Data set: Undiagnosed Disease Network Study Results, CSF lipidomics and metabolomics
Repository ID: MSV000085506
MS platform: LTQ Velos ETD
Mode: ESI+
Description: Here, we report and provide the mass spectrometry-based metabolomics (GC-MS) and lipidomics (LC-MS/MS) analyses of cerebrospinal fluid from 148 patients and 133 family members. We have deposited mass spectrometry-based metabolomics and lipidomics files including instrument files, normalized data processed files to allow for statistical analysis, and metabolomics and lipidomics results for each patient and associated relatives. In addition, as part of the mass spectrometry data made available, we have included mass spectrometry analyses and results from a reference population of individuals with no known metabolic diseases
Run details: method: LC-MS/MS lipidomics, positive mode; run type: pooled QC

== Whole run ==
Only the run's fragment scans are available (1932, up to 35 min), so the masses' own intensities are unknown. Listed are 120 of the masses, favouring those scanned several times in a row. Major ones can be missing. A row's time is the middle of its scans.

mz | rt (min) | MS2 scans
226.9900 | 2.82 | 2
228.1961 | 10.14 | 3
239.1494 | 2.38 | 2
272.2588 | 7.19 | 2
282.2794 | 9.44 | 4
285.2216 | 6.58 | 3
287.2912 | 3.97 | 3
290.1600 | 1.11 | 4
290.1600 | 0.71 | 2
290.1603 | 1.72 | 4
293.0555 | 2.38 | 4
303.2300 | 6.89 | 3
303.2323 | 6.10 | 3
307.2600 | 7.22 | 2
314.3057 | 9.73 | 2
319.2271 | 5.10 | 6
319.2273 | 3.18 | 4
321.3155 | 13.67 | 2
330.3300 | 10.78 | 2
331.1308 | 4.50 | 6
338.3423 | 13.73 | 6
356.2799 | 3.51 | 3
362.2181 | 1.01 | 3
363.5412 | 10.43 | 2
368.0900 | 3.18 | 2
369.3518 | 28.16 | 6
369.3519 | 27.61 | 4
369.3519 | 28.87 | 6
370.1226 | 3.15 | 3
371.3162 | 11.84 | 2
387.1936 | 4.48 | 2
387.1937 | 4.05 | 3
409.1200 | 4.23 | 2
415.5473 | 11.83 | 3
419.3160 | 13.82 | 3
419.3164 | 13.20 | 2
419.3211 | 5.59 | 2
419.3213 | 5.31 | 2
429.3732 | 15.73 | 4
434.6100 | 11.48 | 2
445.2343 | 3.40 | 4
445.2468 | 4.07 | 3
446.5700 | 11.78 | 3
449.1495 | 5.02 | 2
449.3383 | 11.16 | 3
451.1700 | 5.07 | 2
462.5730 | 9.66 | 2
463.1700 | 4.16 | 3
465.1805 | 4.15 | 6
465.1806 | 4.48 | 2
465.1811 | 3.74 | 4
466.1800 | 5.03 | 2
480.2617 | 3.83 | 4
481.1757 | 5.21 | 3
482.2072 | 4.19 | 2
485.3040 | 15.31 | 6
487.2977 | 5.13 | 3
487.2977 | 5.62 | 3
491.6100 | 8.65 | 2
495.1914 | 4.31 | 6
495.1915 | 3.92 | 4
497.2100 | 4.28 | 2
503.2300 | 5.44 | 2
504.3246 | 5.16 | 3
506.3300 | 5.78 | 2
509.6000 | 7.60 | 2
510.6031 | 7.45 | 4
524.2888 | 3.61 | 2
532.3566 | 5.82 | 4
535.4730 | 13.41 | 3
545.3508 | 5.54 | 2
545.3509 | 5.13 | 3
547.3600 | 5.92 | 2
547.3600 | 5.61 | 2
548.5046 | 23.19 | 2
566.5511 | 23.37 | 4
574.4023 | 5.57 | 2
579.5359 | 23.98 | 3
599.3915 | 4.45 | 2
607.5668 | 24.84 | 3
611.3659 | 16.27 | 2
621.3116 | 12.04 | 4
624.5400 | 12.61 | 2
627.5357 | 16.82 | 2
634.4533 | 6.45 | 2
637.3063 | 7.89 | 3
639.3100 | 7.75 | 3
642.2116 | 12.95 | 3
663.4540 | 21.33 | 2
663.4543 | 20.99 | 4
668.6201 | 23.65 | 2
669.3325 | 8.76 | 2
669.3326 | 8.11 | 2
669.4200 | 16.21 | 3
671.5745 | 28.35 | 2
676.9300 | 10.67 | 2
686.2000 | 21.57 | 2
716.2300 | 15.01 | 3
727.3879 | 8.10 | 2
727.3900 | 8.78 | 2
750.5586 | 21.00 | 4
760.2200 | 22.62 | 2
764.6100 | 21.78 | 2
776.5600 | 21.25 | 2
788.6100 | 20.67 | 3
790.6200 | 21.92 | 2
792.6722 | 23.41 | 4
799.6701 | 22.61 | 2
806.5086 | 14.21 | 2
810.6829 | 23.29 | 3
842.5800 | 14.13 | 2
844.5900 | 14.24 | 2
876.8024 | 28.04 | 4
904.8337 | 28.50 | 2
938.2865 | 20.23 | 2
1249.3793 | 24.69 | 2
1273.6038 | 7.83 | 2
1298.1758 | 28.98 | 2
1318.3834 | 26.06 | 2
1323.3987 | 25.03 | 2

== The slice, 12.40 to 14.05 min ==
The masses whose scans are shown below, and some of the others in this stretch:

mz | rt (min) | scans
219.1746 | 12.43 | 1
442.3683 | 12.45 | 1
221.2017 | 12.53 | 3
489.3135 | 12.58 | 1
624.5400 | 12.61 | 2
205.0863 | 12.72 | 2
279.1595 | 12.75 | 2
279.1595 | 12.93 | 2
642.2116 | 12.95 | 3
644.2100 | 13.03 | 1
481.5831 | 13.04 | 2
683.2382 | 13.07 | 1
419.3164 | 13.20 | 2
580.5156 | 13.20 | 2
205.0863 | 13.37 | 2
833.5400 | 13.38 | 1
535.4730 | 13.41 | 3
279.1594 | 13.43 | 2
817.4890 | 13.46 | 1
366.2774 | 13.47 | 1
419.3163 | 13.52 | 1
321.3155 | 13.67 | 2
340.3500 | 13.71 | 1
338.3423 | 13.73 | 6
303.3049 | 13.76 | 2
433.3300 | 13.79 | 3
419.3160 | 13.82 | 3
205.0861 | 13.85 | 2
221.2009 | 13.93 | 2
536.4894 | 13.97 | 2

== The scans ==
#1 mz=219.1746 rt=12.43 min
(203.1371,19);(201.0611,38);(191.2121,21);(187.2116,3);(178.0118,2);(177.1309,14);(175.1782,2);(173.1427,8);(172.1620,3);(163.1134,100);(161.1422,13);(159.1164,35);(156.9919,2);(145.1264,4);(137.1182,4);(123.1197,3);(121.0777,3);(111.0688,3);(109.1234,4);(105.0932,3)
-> Best ion formula, uncertain: C15H23O+. This scan alone may not settle the call.

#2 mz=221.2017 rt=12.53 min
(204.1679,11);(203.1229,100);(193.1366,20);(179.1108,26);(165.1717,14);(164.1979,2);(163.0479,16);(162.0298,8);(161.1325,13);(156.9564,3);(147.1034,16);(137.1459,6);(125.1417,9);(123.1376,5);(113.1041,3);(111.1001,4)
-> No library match. Formula: undetermined. Fragments with one fitting formula: 161.1325 C12H17+.

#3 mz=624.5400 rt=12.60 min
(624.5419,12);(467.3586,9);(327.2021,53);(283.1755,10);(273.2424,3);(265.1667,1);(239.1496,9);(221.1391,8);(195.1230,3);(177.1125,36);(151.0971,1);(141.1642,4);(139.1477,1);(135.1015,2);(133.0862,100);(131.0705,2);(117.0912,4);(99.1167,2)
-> Best ion formula, uncertain: C34H74NO8+.
Ranked candidates for C34H70O8 [M+NH4]+: CCCCCCCCCCOCCOCCOCCOCCOCCOCCOCCOCCCCCCCCCC: 0.29; other: 0.71
Peaks: 624.5419 = precursor; 467.3586 = C24H51O8+ loss of C10H23N; 327.2021 = C14H31O8+; 283.1755 = C12H27O7+; 239.1496 = C10H23O6+; 117.0912 = C6H13O2+

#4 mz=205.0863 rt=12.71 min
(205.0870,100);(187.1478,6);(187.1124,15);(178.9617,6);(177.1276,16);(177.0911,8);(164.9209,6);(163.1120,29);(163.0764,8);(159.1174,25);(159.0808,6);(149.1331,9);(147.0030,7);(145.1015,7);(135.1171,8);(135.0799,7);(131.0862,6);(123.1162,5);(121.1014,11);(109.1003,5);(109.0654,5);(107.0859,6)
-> Best ion formula, uncertain: C12H13O3+. This scan alone may not settle the call.

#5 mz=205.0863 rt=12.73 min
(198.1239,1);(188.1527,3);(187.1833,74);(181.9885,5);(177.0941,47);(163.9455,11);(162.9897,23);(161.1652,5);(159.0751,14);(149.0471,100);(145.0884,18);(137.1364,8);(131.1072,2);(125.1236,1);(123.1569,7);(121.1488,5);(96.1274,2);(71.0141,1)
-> Best ion formula, uncertain: C12H13O3+. This scan alone may not settle the call. Much of the strong signal is not assigned to this ion.

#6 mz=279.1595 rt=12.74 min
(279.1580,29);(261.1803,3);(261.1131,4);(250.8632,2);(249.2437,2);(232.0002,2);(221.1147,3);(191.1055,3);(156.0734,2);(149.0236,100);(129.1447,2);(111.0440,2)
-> Likely formula C16H22O4 ([M+H]+, ion C16H23O4+). Likely class: Benzene and substituted derivatives. This scan alone may not settle the call.
Peaks: 279.1580 = precursor; 149.0236 = C8H5O3+ loss of C8H18O

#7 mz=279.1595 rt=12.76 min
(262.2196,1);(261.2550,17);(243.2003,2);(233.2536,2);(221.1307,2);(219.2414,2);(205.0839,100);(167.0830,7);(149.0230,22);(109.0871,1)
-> Best ion formula, uncertain: C16H23O4+.

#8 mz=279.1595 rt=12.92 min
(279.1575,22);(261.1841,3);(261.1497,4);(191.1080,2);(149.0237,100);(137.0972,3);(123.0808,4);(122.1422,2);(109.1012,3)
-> Tentatively Dibutyl phthalate, CCCCOC(=O)c1ccccc1C(=O)OCCCC or a related isomer (C16H22O4, [M+H]+). Likely class: Benzene and substituted derivatives.
Peaks: 279.1575 = precursor; 149.0237 = C8H5O3+ loss of C8H18O

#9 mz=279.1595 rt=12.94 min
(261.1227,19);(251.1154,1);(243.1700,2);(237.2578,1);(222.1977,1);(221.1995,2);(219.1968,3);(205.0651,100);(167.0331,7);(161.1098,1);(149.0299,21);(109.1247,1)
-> The ion is C16H23O4+. This scan alone may not settle the call. Much of the strong signal is not assigned to this ion.

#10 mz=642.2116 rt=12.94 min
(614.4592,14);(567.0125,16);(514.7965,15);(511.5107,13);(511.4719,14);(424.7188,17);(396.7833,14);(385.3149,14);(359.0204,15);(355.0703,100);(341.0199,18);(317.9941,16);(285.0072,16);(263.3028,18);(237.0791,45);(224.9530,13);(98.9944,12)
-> Reads as siloxane background ion. This scan alone may not settle the call.

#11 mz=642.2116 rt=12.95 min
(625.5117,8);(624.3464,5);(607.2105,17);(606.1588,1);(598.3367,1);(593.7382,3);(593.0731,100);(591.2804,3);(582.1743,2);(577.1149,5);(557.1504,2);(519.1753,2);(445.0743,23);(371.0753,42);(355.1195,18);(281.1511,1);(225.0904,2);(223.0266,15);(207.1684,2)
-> Reads as siloxane background ion. This scan alone may not settle the call.

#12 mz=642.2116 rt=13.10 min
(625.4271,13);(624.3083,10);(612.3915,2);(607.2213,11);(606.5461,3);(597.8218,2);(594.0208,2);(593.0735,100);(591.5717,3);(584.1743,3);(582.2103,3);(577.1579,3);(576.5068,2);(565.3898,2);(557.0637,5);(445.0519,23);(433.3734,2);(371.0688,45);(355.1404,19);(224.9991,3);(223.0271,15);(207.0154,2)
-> Reads as siloxane background ion. This scan alone may not settle the call.

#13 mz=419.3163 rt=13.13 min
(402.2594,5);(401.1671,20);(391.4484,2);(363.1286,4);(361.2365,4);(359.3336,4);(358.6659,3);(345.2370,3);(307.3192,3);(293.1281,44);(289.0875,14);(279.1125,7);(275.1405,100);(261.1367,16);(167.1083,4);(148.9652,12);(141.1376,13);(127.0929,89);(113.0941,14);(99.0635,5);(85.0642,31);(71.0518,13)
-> Best ion formula, uncertain: C26H43O4+. Much of the strong signal is not assigned to this ion.

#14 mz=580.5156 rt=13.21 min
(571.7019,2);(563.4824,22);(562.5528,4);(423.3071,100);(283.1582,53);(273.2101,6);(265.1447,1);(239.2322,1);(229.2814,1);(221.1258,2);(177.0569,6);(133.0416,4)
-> Best ion formula, uncertain: C32H70NO7+. This scan alone may not settle the call. Much of the strong signal is not assigned to this ion.

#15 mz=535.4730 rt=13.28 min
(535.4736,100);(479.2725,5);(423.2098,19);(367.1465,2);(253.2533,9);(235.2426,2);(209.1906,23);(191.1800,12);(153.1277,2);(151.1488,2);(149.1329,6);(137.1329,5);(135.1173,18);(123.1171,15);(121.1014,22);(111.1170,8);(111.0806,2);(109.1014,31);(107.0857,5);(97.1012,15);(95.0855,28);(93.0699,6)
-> Best ion formula, uncertain: C34H63O4+.
Peaks: 535.4736 = precursor; 253.2533 = C17H33O+; 235.2426 = C17H31+; 209.1906 = C14H25O+; 191.1800 = C14H23+; 153.1277 = C10H17O+; 151.1488 = C11H19+; 149.1329 = C11H17+; 137.1329 = C10H17+; 135.1173 = C10H15+; 123.1171 = C9H15+; 121.1014 = C9H13+; 111.1170 = C8H15+; 111.0806 = C7H11O+; 109.1014 = C8H13+; 107.0857 = C8H11+; 97.1012 = C7H13+; 95.0855 = C7H11+; 93.0699 = C7H9+

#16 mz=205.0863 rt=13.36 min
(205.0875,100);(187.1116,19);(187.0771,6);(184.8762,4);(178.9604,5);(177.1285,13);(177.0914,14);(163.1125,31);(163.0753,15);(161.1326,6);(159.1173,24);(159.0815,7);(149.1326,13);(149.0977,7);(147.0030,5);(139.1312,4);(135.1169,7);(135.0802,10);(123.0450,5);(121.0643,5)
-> Best ion formula, uncertain: C12H13O3+. This scan alone may not settle the call.

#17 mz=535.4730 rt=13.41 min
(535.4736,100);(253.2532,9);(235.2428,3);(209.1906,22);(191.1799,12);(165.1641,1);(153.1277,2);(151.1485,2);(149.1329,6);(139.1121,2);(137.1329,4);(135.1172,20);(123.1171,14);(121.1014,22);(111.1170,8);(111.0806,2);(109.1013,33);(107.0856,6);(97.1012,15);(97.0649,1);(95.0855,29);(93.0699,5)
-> The ion is C34H63O4+. Likely class: Glycerolipids.
Peaks: 535.4736 = precursor; 253.2532 = C17H33O+; 235.2428 = C17H31+; 209.1906 = C14H25O+; 191.1799 = C14H23+; 165.1641 = C12H21+; 153.1277 = C10H17O+; 151.1485 = C11H19+; 149.1329 = C11H17+; 139.1121 = C9H15O+; 137.1329 = C10H17+; 135.1172 = C10H15+; 123.1171 = C9H15+; 121.1014 = C9H13+; 111.1170 = C8H15+; 111.0806 = C7H11O+; 109.1013 = C8H13+; 107.0856 = C8H11+; 97.1012 = C7H13+; 97.0649 = C6H9O+; 95.0855 = C7H11+; 93.0699 = C7H9+

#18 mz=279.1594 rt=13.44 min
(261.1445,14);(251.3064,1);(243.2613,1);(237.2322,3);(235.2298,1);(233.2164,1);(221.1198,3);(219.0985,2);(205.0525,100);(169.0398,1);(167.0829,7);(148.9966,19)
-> The ion is C16H23O4+. This scan alone may not settle the call. Much of the strong signal is not assigned to this ion.

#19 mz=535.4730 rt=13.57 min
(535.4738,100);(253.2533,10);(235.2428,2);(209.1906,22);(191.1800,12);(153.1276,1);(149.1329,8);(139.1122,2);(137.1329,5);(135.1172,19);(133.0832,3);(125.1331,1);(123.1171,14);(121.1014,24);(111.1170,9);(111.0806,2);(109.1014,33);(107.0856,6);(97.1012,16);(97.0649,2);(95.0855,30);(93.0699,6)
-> The ion is C34H63O4+. Likely class: Glycerolipids.
Peaks: 535.4738 = precursor; 253.2533 = C17H33O+; 235.2428 = C17H31+; 209.1906 = C14H25O+; 191.1800 = C14H23+; 153.1276 = C10H17O+; 149.1329 = C11H17+; 139.1122 = C9H15O+; 137.1329 = C10H17+; 135.1172 = C10H15+; 125.1331 = C9H17+; 123.1171 = C9H15+; 121.1014 = C9H13+; 111.1170 = C8H15+; 111.0806 = C7H11O+; 109.1014 = C8H13+; 107.0856 = C8H11+; 97.1012 = C7H13+; 97.0649 = C6H9O+; 95.0855 = C7H11+; 93.0699 = C7H9+

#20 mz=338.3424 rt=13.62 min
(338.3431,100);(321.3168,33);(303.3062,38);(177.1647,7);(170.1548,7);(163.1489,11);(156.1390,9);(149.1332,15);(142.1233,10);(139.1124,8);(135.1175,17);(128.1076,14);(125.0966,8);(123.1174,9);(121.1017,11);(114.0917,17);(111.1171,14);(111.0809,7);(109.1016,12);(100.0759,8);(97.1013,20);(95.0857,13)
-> Likely formula C22H43NO ([M+H]+, ion C22H44NO+). Likely class: Fatty Acyls.
Peaks: 338.3431 = precursor; 321.3168 = C22H41O+ loss of NH3; 303.3062 = C22H39+ loss of H2O + NH3; 177.1647 = C13H21+; 170.1548 = C10H20NO+ loss of C12H24; 163.1489 = C12H19+; 156.1390 = C9H18NO+ loss of C13H26; 149.1332 = C11H17+; 142.1233 = C8H16NO+ loss of C14H28; 139.1124 = C9H15O+ loss of C13H29N; 135.1175 = C10H15+; 128.1076 = C7H14NO+; 125.0966 = C8H13O+; 123.1174 = C9H15+; 121.1017 = C9H13+; 114.0917 = C6H12NO+; 111.1171 = C8H15+; 111.0809 = C7H11O+; 109.1016 = C8H13+; 100.0759 = C5H10NO+; 97.1013 = C7H13+; 95.0857 = C7H11+

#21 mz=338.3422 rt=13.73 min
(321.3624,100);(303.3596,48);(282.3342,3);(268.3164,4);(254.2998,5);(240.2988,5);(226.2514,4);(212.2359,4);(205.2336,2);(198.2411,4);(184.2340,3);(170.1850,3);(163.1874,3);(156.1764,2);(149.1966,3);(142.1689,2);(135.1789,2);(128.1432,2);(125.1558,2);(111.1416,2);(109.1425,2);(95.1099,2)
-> Best ion formula, uncertain: C22H44NO+. This scan alone may not settle the call. Much of the strong signal is not assigned to this ion.

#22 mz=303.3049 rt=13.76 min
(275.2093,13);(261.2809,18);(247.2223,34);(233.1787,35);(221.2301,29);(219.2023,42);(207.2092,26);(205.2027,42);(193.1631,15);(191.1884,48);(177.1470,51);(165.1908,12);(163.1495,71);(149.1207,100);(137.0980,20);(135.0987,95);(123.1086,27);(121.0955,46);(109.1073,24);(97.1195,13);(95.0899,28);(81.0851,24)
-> The ion is C22H39+. This scan alone may not settle the call.

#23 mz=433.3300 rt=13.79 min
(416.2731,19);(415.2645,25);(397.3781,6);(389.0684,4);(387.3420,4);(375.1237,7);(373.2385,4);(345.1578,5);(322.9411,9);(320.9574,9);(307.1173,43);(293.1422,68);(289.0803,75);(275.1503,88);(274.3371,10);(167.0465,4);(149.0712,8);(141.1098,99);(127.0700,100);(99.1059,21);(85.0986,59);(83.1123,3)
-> Best ion formula, uncertain: C27H45O4+. This scan alone may not settle the call. Much of the strong signal is not assigned to this ion.

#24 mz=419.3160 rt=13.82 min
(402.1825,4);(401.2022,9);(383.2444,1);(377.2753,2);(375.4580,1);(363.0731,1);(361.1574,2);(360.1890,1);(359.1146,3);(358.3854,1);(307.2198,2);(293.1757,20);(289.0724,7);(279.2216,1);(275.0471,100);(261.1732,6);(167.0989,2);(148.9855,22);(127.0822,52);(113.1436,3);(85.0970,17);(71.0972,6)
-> Best ion formula, uncertain: C26H43O4+. This scan alone may not settle the call. Much of the strong signal is not assigned to this ion.

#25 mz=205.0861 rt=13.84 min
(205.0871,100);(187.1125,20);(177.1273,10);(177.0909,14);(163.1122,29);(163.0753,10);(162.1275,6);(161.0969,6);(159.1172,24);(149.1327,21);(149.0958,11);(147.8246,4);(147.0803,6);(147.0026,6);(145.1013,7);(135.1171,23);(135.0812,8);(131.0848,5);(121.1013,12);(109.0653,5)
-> The ion is C12H13O3+. This scan alone may not settle the call.

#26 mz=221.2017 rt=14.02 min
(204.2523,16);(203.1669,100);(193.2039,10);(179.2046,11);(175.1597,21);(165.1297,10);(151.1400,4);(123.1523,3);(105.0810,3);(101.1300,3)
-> Best ion formula, uncertain: C14H25N2+.
Peaks: 203.1669 = C14H21N+•

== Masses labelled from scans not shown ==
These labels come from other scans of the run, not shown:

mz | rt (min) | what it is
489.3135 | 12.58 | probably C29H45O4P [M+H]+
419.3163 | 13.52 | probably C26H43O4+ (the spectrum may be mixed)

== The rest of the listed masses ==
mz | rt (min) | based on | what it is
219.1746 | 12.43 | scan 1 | tentatively C15H23O+
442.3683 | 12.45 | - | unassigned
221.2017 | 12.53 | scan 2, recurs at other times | unassigned (perhaps background, or a peak's tail)
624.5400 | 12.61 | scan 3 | tentatively C34H74NO8+
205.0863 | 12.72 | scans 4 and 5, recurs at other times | tentatively C12H13O3+ (perhaps background, or a peak's tail)
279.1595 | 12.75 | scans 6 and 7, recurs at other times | probably C16H22O4 [M+H]+ (perhaps background, or a peak's tail)
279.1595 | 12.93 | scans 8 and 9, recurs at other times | tentatively Dibutyl phthalate or an isomer, C16H22O4 [M+H]+, usually a lab contaminant (perhaps background, or a peak's tail)
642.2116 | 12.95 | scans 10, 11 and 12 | probably a siloxane background ion
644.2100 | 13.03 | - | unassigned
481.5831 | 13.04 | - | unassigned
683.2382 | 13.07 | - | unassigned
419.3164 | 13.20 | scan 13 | tentatively C26H43O4+ (the spectrum may be mixed)
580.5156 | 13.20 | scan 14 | tentatively C32H70NO7+ (the spectrum may be mixed)
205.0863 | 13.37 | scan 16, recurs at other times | tentatively C12H13O3+ (perhaps background, or a peak's tail)
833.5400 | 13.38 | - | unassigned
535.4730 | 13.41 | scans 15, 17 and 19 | tentatively C34H63O4+
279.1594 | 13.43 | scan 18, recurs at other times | probably C16H23O4+ (the spectrum may be mixed) (perhaps background, or a peak's tail)
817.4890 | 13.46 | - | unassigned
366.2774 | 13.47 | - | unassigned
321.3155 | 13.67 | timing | probably [M+H-NH3]+ of the molecule that gives 338.3423 (C22H43NO)
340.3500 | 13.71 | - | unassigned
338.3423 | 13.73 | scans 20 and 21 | probably C22H43NO [M+H]+
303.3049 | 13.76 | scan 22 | probably C22H39+
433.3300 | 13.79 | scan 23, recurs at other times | tentatively C27H45O4+ (the spectrum may be mixed) (perhaps background, or a peak's tail)
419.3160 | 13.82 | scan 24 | tentatively C26H43O4+ (the spectrum may be mixed)
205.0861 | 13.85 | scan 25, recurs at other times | probably C12H13O3+ (perhaps background, or a peak's tail)
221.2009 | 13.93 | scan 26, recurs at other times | tentatively C14H25N2+ (perhaps background, or a peak's tail)
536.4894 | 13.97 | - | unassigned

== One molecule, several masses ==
- At 13.73 min, 2 masses probably come from one molecule, C22H43NO: 338.3423 [M+H]+ and 321.3155 [M+H-NH3]+.